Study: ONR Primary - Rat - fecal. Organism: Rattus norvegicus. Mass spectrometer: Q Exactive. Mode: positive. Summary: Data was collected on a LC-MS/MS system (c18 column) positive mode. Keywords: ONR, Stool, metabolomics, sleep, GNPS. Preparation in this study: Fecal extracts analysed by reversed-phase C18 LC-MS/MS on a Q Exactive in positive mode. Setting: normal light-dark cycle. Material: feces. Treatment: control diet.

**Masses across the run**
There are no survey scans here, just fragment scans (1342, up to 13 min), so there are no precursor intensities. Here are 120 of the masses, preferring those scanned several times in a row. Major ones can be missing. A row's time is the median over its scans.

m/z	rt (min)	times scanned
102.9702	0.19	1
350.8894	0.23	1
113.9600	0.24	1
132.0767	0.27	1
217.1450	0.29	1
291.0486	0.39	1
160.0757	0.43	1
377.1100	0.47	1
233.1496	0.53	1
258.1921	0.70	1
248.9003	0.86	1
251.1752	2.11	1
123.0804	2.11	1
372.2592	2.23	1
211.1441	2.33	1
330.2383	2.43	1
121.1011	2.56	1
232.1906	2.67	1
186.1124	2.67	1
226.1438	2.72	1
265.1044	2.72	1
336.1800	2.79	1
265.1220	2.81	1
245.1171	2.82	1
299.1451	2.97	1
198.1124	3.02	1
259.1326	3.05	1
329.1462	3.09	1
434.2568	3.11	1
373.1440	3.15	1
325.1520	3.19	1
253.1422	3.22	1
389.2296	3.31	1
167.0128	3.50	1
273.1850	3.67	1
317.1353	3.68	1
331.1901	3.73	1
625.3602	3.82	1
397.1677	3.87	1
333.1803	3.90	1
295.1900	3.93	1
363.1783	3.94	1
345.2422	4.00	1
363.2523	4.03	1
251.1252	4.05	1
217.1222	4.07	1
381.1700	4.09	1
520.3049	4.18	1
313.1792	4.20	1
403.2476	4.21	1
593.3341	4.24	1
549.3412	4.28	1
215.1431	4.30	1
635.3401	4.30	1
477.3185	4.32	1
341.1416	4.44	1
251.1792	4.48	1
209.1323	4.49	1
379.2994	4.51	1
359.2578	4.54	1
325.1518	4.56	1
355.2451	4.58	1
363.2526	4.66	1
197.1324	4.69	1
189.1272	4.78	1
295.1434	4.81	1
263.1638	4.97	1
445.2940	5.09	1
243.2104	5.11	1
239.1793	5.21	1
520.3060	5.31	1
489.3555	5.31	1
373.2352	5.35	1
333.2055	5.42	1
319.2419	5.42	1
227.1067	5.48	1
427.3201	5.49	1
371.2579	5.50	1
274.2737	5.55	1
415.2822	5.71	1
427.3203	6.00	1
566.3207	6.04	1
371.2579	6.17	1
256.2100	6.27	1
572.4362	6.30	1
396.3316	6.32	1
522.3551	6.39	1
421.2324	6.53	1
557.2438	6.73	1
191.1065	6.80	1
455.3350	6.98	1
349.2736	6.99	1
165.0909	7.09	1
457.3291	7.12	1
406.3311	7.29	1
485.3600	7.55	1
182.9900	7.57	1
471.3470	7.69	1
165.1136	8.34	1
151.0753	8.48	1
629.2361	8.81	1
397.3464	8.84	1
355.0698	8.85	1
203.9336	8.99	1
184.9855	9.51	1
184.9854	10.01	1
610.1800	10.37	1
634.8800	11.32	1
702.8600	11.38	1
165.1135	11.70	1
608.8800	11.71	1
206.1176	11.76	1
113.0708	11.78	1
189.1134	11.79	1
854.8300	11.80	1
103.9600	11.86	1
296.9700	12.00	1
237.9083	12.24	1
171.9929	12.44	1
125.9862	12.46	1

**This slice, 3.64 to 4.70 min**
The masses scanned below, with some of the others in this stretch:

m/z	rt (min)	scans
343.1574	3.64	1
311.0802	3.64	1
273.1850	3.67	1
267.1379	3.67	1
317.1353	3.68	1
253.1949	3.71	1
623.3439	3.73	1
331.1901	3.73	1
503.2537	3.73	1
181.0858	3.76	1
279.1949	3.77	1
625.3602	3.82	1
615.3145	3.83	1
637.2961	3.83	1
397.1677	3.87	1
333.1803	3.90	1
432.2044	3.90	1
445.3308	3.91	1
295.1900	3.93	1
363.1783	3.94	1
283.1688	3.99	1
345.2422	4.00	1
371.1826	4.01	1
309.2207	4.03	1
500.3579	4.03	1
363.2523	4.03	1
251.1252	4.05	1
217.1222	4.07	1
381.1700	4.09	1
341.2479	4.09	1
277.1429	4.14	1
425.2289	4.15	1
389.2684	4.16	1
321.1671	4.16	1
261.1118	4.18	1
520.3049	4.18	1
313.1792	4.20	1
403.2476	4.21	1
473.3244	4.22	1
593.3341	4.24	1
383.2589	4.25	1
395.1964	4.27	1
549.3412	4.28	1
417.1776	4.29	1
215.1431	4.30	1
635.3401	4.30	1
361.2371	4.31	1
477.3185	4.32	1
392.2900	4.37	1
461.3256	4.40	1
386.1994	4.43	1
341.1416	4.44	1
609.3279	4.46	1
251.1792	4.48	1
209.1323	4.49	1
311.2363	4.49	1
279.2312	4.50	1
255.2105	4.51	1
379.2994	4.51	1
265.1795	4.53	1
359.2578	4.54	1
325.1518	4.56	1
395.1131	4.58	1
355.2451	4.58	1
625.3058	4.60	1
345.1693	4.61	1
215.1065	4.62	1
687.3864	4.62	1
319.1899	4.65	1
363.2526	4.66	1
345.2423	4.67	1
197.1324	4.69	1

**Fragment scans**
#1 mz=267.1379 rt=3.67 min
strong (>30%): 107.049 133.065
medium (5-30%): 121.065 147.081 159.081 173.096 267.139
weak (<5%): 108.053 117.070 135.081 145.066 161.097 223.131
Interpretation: Ion formula C18H19O2+; adduct and structure open.
Assigned peaks: 107.049 C7H7O+ loss of C11H12O; 121.065 C8H9O+ loss of C10H10O; 133.065 C9H9O+ loss of C9H10O; 147.081 C10H11O+ loss of C8H8O; 159.081 C11H11O+ loss of C7H8O; 173.096 C12H13O+ loss of C6H6O; 267.139 precursor

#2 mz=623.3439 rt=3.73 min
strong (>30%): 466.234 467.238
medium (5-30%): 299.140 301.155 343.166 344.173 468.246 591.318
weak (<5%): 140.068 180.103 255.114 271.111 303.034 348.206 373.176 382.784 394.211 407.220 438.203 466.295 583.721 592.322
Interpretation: Best ion formula, uncertain: C34H47N4O7+.
Assigned peaks: 299.140 C17H19N2O3+; 301.155 C17H21N2O3+; 343.166 C19H23N2O4+; 344.173 C19H24N2O4+•; 466.234 C26H32N3O5+ loss of C8H15NO2; 591.318 C33H43N4O6+ loss of CH4O

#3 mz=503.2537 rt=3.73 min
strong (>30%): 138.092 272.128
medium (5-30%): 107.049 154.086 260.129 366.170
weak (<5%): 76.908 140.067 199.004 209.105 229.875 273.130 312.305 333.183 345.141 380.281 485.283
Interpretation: Best ion formula, uncertain: C30H35N2O5+.
Assigned peaks: 107.049 C7H7O+; 138.092 C8H12NO+; 154.086 C8H12NO2+; 260.129 C15H18NO3+; 272.128 C16H18NO3+; 366.170 C22H24NO4+ loss of C8H11NO

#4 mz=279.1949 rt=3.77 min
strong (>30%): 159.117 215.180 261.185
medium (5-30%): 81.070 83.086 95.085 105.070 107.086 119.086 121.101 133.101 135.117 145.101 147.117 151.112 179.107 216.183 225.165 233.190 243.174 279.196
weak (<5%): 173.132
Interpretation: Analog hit: a known compound | CC(C)=CCCC(C)C1CCC(C)C12CC=C(C(=O)O)C(O)C2 | [M+H]+ | delta -42.0470 | -C3H6. That gives C17H26O3 ([M+H]+). The link is tentative.
Assigned peaks: 81.070 C6H9+ loss of C11H18O3; 83.086 C6H11+ loss of C11H16O3; 95.085 C7H11+ loss of C10H16O3; 105.070 C8H9+ loss of C9H18O3; 107.086 C8H11+ loss of C9H16O3; 119.086 C9H11+ loss of C8H16O3; 121.101 C9H13+ loss of C8H14O3; 133.101 C10H13+ loss of C7H14O3; 135.117 C10H15+ loss of C7H12O3; 145.101 C11H13+ loss of C6H14O3; 147.117 C11H15+ loss of C6H12O3; 159.117 C12H15+ loss of C5H12O3; 173.132 C13H17+ loss of C4H10O3; 179.107 C11H15O2+ loss of C6H12O; 215.180 C16H23+ loss of CH2O2 + H2O; 243.174 C17H23O+ loss of 2 H2O; 261.185 C17H25O2+ loss of H2O; 279.196 precursor

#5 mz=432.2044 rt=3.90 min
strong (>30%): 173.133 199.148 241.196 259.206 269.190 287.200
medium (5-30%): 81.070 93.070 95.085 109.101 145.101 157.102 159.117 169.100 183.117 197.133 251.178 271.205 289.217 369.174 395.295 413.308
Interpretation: Candidate ion formulas, none certain: C20H34NO7S+, score 0.52. If C20H34NO7S+: assigned ions: 369.174 C19H29O5S+, 289.217 C19H29O2+, 287.200 C19H27O2+, 271.205 C19H27O+, 269.190 C19H25O+, 259.206 C18H27O+, 241.196 C18H25+, 199.148 C15H19+, 197.133 C15H17+, 183.117 C14H15+, 173.133 C13H17+, 169.100 C13H13+, 159.117 C12H15+, 157.102 C12H13+, 145.101 C11H13+, 109.101 C8H13+, 95.085 C7H11+, 93.070 C7H9+, 81.070 C6H9+.

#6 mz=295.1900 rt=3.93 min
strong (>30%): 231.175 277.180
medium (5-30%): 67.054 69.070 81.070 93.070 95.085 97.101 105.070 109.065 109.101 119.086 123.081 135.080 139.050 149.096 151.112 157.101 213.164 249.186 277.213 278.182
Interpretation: Ion C17H27O4+, likely [M+H]+ of C17H26O4; structure open.
Assigned peaks: 67.054 C5H7+; 69.070 C5H9+; 81.070 C6H9+; 93.070 C7H9+; 95.085 C7H11+; 97.101 C7H13+ loss of C10H14O4; 105.070 C8H9+ loss of C9H18O4; 109.065 C7H9O+ loss of C10H18O3; 109.101 C8H13+ loss of C9H14O4; 119.086 C9H11+ loss of C8H16O4; 123.081 C8H11O+ loss of C9H16O3; 135.080 C9H11O+ loss of C8H16O3; 149.096 C10H13O+ loss of C7H14O3; 151.112 C10H15O+ loss of C7H12O3; 157.101 C12H13+; 213.164 C16H21+; 231.175 C16H23O+ loss of CH2O2 + H2O; 277.180 C17H25O3+ loss of H2O

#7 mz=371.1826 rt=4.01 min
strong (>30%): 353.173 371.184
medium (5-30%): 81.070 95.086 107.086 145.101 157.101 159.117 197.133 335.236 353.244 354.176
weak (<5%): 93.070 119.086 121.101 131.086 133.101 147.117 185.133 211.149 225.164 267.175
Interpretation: Ion C20H28NaO5+, likely [M+Na]+ of C20H28O5; structure open.
Assigned peaks: 81.070 C6H9+; 95.086 C7H11+; 107.086 C8H11+; 133.101 C10H13+; 145.101 C11H13+; 157.101 C12H13+; 159.117 C12H15+; 197.133 C15H17+ loss of C5H11NaO5; 353.173 C20H26NaO4+ loss of H2O; 371.184 precursor

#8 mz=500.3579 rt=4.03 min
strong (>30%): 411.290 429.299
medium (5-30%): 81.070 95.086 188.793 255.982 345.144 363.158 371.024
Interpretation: Ion C27H50NO7+, likely [M+NH4]+ of C27H46O7; structure open. Class: Steroids and steroid derivatives.
Assigned peaks: 81.070 C6H9+; 95.086 C7H11+; 411.290 C27H39O3+; 429.299 C27H41O4+

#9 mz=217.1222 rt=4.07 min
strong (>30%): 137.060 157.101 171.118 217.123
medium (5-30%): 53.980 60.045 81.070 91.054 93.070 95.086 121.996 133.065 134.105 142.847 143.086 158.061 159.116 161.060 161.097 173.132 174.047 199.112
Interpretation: Ion formula C14H17O2+; adduct and structure open.
Assigned peaks: 81.070 C6H9+ loss of C8H8O2; 91.054 C7H7+ loss of C7H10O2; 93.070 C7H9+ loss of C7H8O2; 95.086 C7H11+ loss of C7H6O2; 133.065 C9H9O+ loss of C5H8O; 137.060 C8H9O2+ loss of C6H8; 143.086 C11H11+ loss of C3H6O2; 157.101 C12H13+ loss of C2H4O2; 159.116 C12H15+ loss of C2H2O2; 161.060 C10H9O2+ loss of C4H8; 161.097 C11H13O+ loss of C3H4O; 171.118 C13H15+ loss of CH2O2; 173.132 C13H17+ loss of CO2; 199.112 C14H15O+ loss of H2O; 217.123 precursor

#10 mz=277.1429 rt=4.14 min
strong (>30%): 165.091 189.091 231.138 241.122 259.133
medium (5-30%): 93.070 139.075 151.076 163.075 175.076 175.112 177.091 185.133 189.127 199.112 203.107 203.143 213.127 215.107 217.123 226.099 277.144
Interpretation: Ion C16H21O4+, likely [M+H]+ of C16H20O4; structure open.
Assigned peaks: 93.070 C7H9+ loss of C9H12O4; 139.075 C8H11O2+ loss of C8H10O2; 151.076 C9H11O2+ loss of C7H10O2; 163.075 C10H11O2+ loss of C6H10O2; 165.091 C10H13O2+ loss of C6H8O2; 175.076 C11H11O2+ loss of C5H10O2; 175.112 C12H15O+ loss of C4H6O3; 177.091 C11H13O2+ loss of C5H8O2; 185.133 C14H17+ loss of C2H4O4; 189.091 C12H13O2+ loss of C4H8O2; 189.127 C13H17O+ loss of C3H4O3; 199.112 C14H15O+ loss of C2H6O3; 203.107 C13H15O2+ loss of C3H6O2; 203.143 C14H19O+ loss of C2H2O3; 213.127 C15H17O+ loss of CH2O2 + H2O; 215.107 C14H15O2+ loss of C2H6O2; 217.123 C14H17O2+ loss of C2H4O2; 231.138 C15H19O2+ loss of CH2O2; 241.122 C16H17O2+ loss of 2 H2O; 259.133 C16H19O3+ loss of H2O; 277.144 precursor
Structure candidates, most likely first: CC1=C(C)C(=O)C(CCC2(C)CCC(=O)O2)=C(C)C1=O as [M+H]+ 0.21; CC(=CCC1=C(C)C(=O)C(C)=C(C)C1=O)CCC(=O)O as [M+H]+ 0.16; Tocopheronic acid, CC1=C(C)C(=O)C(CCC(C)(O)CCC(=O)O)=C(C)C1=O as [M+H-H2O]+ 0.07; other 0.56

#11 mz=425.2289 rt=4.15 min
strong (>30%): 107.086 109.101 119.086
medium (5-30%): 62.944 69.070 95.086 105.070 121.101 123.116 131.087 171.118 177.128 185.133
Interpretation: Low-mass fragments fit 121.101 C9H13+, 119.086 C9H11+, 109.101 C8H13+, 107.086 C8H11+, 105.070 C8H9+, 95.086 C7H11+, 69.070 C5H9+.

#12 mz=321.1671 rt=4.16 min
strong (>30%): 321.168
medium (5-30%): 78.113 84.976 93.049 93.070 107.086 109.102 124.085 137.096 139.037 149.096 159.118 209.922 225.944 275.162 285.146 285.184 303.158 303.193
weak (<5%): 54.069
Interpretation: Best ion formula, uncertain: C16H26NaO5+.
Assigned peaks: 93.070 C7H9+; 107.086 C8H11+; 109.102 C8H13+; 137.096 C9H13O+ loss of C7H13NaO4; 139.037 C5H8NaO3+ loss of C11H18O2; 149.096 C10H13O+ loss of C6H13NaO4; 159.118 C12H15+; 275.162 C15H24NaO3+ loss of CH2O2; 303.158 C16H24NaO4+ loss of H2O; 321.168 precursor

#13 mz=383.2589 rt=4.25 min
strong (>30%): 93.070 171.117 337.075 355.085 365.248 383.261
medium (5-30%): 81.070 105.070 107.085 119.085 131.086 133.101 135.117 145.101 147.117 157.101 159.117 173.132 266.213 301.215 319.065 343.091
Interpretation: Best ion formula, uncertain: C25H35O3+. Another ion of the same compound would help confirm this.
Assigned peaks: 81.070 C6H9+; 93.070 C7H9+; 105.070 C8H9+; 107.085 C8H11+; 119.085 C9H11+; 131.086 C10H11+; 133.101 C10H13+; 135.117 C10H15+; 145.101 C11H13+; 147.117 C11H15+; 157.101 C12H13+; 159.117 C12H15+; 171.117 C13H15+; 173.132 C13H17+; 365.248 C25H33O2+ loss of H2O; 383.261 precursor

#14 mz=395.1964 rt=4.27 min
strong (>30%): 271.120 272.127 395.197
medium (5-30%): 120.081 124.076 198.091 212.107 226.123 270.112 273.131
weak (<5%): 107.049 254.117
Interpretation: Best ion formula, uncertain: C23H27N2O4+. A better scan would help confirm this.
Assigned peaks: 120.081 C8H10N+; 124.076 C7H10NO+; 198.091 C13H12NO+ loss of C10H15NO3; 212.107 C14H14NO+ loss of C9H13NO3; 226.123 C15H16NO+ loss of C8H11NO3; 270.112 C16H16NO3+ loss of C7H11NO; 271.120 C16H17NO3+•; 272.127 C16H18NO3+ loss of C7H9NO; 395.197 precursor

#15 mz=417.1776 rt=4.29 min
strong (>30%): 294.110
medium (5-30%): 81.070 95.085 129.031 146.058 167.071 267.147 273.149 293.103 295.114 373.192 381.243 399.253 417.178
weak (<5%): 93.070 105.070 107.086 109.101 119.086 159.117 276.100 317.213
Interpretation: Best ion formula, uncertain: C23H26N2NaO4+. Another ion of the same compound would help confirm this.
Assigned peaks: 81.070 C6H9+; 95.085 C7H11+; 129.031 C7H6NaO+; 146.058 C7H9NNaO+; 167.071 C9H11O3+; 267.147 C15H20N2NaO+ loss of C8H6O3; 273.149 C17H21O3+ loss of C6H5N2NaO; 293.103 C16H16NNaO3+•; 294.110 C16H17NNaO3+ loss of C7H9NO; 417.178 precursor

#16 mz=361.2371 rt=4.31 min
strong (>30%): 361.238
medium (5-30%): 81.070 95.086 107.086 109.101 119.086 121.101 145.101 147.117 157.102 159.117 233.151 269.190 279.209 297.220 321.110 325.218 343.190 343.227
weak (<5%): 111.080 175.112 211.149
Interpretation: Ion formula C22H33O4+; adduct and structure open.
Assigned peaks: 81.070 C6H9+; 95.086 C7H11+; 107.086 C8H11+; 109.101 C8H13+; 111.080 C7H11O+; 119.086 C9H11+; 121.101 C9H13+; 145.101 C11H13+; 147.117 C11H15+; 157.102 C12H13+; 159.117 C12H15+; 175.112 C12H15O+ loss of C10H18O3; 211.149 C16H19+ loss of C6H14O4; 269.190 C19H25O+ loss of C3H8O3; 297.220 C21H29O+ loss of CH2O2 + H2O; 325.218 C22H29O2+ loss of 2 H2O; 343.227 C22H31O3+ loss of H2O; 361.238 precursor
Structure candidates for C22H32O4 [M+H]+, most likely first: CC(C(=O)O)C1CCC2C3CCC4CC5CCC4(C)C3(O5)C(=O)CC12C 0.12; CC1C(=O)OC2C(O)C3C4CCC5CC6OC6CC5(C)C4CCC3(C)C12 0.07; CC1C(=O)OC2CC3C4CC(=O)C5CC(O)CCC5(C)C4CCC3(C)C21 (in silico) 0.07; CC(C(=O)O)C1CCC2C3CCC4CC(=O)CCC4(C)C3C(=O)CC12C 0.05; other 0.69

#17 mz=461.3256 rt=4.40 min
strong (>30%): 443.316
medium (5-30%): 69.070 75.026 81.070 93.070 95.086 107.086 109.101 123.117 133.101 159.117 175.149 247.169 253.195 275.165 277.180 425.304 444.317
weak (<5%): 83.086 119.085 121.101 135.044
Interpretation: Ion formula C28H45O5+; adduct and structure open.
Assigned peaks: 69.070 C5H9+; 81.070 C6H9+; 83.086 C6H11+; 93.070 C7H9+; 95.086 C7H11+; 107.086 C8H11+; 109.101 C8H13+; 119.085 C9H11+; 121.101 C9H13+; 123.117 C9H15+; 133.101 C10H13+; 135.044 C8H7O2+; 159.117 C12H15+; 175.149 C13H19+; 247.169 C16H23O2+; 253.195 C19H25+; 275.165 C17H23O3+ loss of C11H22O2; 277.180 C17H25O3+ loss of C11H20O2; 425.304 C28H41O3+ loss of 2 H2O; 443.316 C28H43O4+ loss of H2O

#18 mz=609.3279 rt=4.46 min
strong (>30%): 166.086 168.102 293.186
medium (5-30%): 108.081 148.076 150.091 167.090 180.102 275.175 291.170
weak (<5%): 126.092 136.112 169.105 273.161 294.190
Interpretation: Ion formula C33H45N4O7+; adduct and structure open. Class: Tetrapyrroles and derivatives.
Assigned peaks: 108.081 C7H10N+; 126.092 C7H12NO+; 148.076 C9H10NO+; 150.091 C9H12NO+; 166.086 C9H12NO2+; 168.102 C9H14NO2+; 180.102 C10H14NO2+; 273.161 C16H21N2O2+; 275.175 C16H23N2O2+; 291.170 C16H23N2O3+; 293.186 C16H25N2O3+

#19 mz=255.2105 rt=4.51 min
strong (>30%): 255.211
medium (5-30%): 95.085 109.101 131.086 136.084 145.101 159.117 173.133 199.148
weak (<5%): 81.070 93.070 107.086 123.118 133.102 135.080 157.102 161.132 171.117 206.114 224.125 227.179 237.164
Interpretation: Ion formula C19H27+; adduct and structure open.
Assigned peaks: 81.070 C6H9+ loss of C13H18; 93.070 C7H9+ loss of C12H18; 95.085 C7H11+ loss of C12H16; 107.086 C8H11+ loss of C11H16; 109.101 C8H13+ loss of C11H14; 123.118 C9H15+ loss of C10H12; 131.086 C10H11+ loss of C9H16; 133.102 C10H13+ loss of C9H14; 145.101 C11H13+ loss of C8H14; 157.102 C12H13+ loss of C7H14; 159.117 C12H15+ loss of C7H12; 161.132 C12H17+ loss of C7H10; 171.117 C13H15+ loss of C6H12; 173.133 C13H17+ loss of C6H10; 199.148 C15H19+ loss of C4H8; 255.211 precursor
Structure candidates, most likely first: CC12C=CCC=C1CCC1C2=CCC2(C)CCCC12 as [M+H]+ 0.06; CC(C=CC1=C(C)CCCC1(C)C)=CC=CC=CCO as [M+H-H2O]+ 0.05; other 0.89

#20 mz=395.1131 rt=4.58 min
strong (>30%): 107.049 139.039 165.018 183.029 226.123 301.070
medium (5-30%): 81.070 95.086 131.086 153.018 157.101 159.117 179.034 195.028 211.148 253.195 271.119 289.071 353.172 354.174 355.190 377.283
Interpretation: Ion C22H19O7+, likely [M+H]+ of C22H18O7; structure open.
Assigned peaks: 81.070 C6H9+; 95.086 C7H11+; 107.049 C7H7O+; 131.086 C10H11+; 139.039 C7H7O3+; 153.018 C7H5O4+; 157.101 C12H13+; 165.018 C8H5O4+; 179.034 C9H7O4+; 183.029 C8H7O5+; 195.028 C9H7O5+; 289.071 C15H13O6+ loss of C7H6O; 301.070 C16H13O6+ loss of C6H6O

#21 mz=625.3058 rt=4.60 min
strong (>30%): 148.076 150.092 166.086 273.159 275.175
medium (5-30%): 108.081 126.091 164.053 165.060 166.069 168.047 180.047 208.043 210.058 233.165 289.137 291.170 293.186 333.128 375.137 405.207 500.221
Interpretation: Ion C33H45N4O6S+, likely [M+H]+ of C33H44N4O6S; structure open. Class: Tetrapyrroles and derivatives.
Assigned peaks: 108.081 C7H10N+; 126.091 C7H12NO+; 148.076 C9H10NO+; 150.092 C9H12NO+; 164.053 C9H10NS+; 166.069 C9H12NS+; 166.086 C9H12NO2+; 168.047 C8H10NOS+; 180.047 C9H10NOS+; 208.043 C10H10NO2S+; 210.058 C10H12NO2S+; 233.165 C14H21N2O+; 273.159 C16H21N2O2+; 275.175 C16H23N2O2+; 289.137 C16H21N2OS+; 291.170 C16H23N2O3+; 293.186 C16H25N2O3+; 375.137 C19H23N2O4S+; 500.221 C26H34N3O5S+ loss of C7H11NO

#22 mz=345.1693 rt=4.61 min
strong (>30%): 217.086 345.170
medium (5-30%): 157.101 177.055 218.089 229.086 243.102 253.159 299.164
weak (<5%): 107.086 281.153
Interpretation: Ion formula C20H25O5+; adduct and structure open. Class: Prenol lipids.
Assigned peaks: 157.101 C12H13+ loss of C8H12O5; 177.055 C10H9O3+ loss of C10H16O2; 217.086 C13H13O3+ loss of C7H12O2; 229.086 C14H13O3+ loss of C6H12O2; 243.102 C15H15O3+ loss of C5H10O2; 253.159 C18H21O+ loss of C2H4O4; 299.164 C19H23O3+ loss of CH2O2; 345.170 precursor

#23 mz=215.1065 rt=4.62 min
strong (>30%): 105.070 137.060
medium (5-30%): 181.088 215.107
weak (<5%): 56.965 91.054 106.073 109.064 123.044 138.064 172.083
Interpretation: Ion formula C14H15O2+; adduct and structure open. Class: Stilbenes.
Assigned peaks: 105.070 C8H9+ loss of C6H6O2; 137.060 C8H9O2+ loss of C6H6; 215.107 precursor

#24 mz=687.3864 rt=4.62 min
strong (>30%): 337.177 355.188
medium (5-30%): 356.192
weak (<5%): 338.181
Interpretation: Ion formula C40H56NaO8+; adduct and structure open.
Assigned peaks: 337.177 C20H26NaO3+; 355.188 C20H28NaO4+

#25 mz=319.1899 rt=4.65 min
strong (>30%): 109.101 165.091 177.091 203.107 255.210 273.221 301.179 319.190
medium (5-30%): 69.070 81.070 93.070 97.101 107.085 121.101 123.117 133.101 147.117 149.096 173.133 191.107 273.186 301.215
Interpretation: Ion formula C19H27O4+; adduct and structure open.
Assigned peaks: 69.070 C5H9+; 81.070 C6H9+; 93.070 C7H9+; 97.101 C7H13+; 107.085 C8H11+; 109.101 C8H13+; 121.101 C9H13+ loss of C10H14O4; 123.117 C9H15+ loss of C10H12O4; 133.101 C10H13+ loss of C9H14O4; 147.117 C11H15+ loss of C8H12O4; 149.096 C10H13O+ loss of C9H14O3; 165.091 C10H13O2+ loss of C9H14O2; 173.133 C13H17+ loss of C6H10O4; 177.091 C11H13O2+ loss of C8H14O2; 191.107 C12H15O2+ loss of C7H12O2; 203.107 C13H15O2+ loss of C6H12O2; 273.186 C18H25O2+ loss of CH2O2; 301.179 C19H25O3+ loss of H2O; 319.190 precursor

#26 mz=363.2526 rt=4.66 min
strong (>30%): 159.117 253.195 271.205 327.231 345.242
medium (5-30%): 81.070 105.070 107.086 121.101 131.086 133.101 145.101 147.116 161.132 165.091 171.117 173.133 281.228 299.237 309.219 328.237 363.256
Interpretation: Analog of Digitoxigenin (CC12CCC(O)CC1CCC1C2CCC2(C)C(C3=CC(=O)OC3)CCC12O); mass difference -12.0000, -C. Ion C22H35O4+, neutral C22H34O4. The formula is firmer than the structure.
Assigned peaks: 81.070 C6H9+; 105.070 C8H9+; 107.086 C8H11+; 121.101 C9H13+; 131.086 C10H11+; 133.101 C10H13+; 145.101 C11H13+; 147.116 C11H15+; 159.117 C12H15+; 161.132 C12H17+; 165.091 C10H13O2+ loss of C12H22O2; 171.117 C13H15+ loss of C9H20O4; 173.133 C13H17+ loss of C9H18O4; 281.228 C21H29+; 327.231 C22H31O2+ loss of 2 H2O; 345.242 C22H33O3+ loss of H2O; 363.256 precursor

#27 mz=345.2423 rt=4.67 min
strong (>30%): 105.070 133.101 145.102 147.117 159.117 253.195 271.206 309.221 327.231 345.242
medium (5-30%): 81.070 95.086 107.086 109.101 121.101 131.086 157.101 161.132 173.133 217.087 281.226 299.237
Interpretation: Ion formula C22H33O3+; adduct and structure open.
Assigned peaks: 81.070 C6H9+; 95.086 C7H11+; 105.070 C8H9+; 107.086 C8H11+; 109.101 C8H13+; 121.101 C9H13+; 131.086 C10H11+; 133.101 C10H13+; 145.102 C11H13+; 147.117 C11H15+ loss of C11H18O3; 157.101 C12H13+ loss of C10H20O3; 159.117 C12H15+ loss of C10H18O3; 161.132 C12H17+ loss of C10H16O3; 173.133 C13H17+ loss of C9H16O3; 217.087 C13H13O3+ loss of C9H20; 253.195 C19H25+ loss of C3H8O3; 271.206 C19H27O+ loss of C3H6O2; 281.226 C21H29+ loss of CH2O2 + H2O; 299.237 C21H31O+ loss of CH2O2; 309.221 C22H29O+ loss of 2 H2O; 327.231 C22H31O2+ loss of H2O; 345.242 precursor

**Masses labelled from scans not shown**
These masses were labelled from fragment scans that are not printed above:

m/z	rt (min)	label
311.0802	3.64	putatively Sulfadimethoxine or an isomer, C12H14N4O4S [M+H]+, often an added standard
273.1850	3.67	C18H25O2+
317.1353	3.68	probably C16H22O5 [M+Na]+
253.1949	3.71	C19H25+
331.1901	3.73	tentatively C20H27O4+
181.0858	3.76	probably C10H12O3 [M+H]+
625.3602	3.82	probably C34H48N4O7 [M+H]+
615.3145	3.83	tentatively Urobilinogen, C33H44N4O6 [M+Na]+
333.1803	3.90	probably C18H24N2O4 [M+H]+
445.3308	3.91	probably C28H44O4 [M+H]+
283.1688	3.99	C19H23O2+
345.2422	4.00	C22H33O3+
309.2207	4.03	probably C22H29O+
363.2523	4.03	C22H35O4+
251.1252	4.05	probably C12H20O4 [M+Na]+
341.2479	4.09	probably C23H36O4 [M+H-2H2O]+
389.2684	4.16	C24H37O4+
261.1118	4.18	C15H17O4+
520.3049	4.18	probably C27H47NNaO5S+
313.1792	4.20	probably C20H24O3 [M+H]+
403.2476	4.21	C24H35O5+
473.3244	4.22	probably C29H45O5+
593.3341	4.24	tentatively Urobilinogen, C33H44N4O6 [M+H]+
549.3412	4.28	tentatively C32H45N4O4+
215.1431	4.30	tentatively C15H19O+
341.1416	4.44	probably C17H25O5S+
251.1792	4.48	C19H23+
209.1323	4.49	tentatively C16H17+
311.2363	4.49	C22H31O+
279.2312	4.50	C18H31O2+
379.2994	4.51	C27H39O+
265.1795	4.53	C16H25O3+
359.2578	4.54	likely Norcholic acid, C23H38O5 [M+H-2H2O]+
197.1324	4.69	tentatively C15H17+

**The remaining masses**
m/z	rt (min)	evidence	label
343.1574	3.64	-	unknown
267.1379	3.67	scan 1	C18H19O2+
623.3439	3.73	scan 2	tentatively C34H47N4O7+
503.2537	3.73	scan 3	tentatively C30H35N2O5+
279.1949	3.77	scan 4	probably C17H26O3 [M+H]+
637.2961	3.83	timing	probably [M+2Na-H]+ of the molecule that gives 615.3145 (tentatively Urobilinogen)
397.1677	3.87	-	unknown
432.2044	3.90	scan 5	unknown
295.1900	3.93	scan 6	probably C17H26O4 [M+H]+
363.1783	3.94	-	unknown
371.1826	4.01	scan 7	probably C20H28O5 [M+Na]+
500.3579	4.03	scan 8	probably C27H46O7 [M+NH4]+
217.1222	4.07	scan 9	C14H17O2+
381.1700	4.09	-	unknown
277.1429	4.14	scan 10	probably C16H20O4 [M+H]+
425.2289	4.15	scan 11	unknown
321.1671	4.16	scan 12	tentatively C16H26NaO5+
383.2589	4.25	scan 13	tentatively C25H35O3+
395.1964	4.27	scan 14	tentatively C23H27N2O4+
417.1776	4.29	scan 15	tentatively C23H26N2NaO4+
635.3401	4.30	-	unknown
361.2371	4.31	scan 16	C22H33O4+
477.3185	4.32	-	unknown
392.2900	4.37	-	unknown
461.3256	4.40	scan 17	C28H45O5+
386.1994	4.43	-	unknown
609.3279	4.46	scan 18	C33H45N4O7+
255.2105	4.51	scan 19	C19H27+
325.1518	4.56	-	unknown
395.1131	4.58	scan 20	probably C22H18O7 [M+H]+
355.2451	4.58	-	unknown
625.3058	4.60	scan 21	probably C33H44N4O6S [M+H]+
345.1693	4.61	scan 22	C20H25O5+
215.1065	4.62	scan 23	C14H15O2+
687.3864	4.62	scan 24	C40H56NaO8+
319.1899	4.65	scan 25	C19H27O4+
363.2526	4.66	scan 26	C22H35O4+
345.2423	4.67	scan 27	C22H33O3+

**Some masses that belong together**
- At 3.83 min, 2 masses probably come from one molecule, tentatively Urobilinogen (C33H44N4O6): 615.3145 [M+Na]+ and 637.2961 [M+2Na-H]+.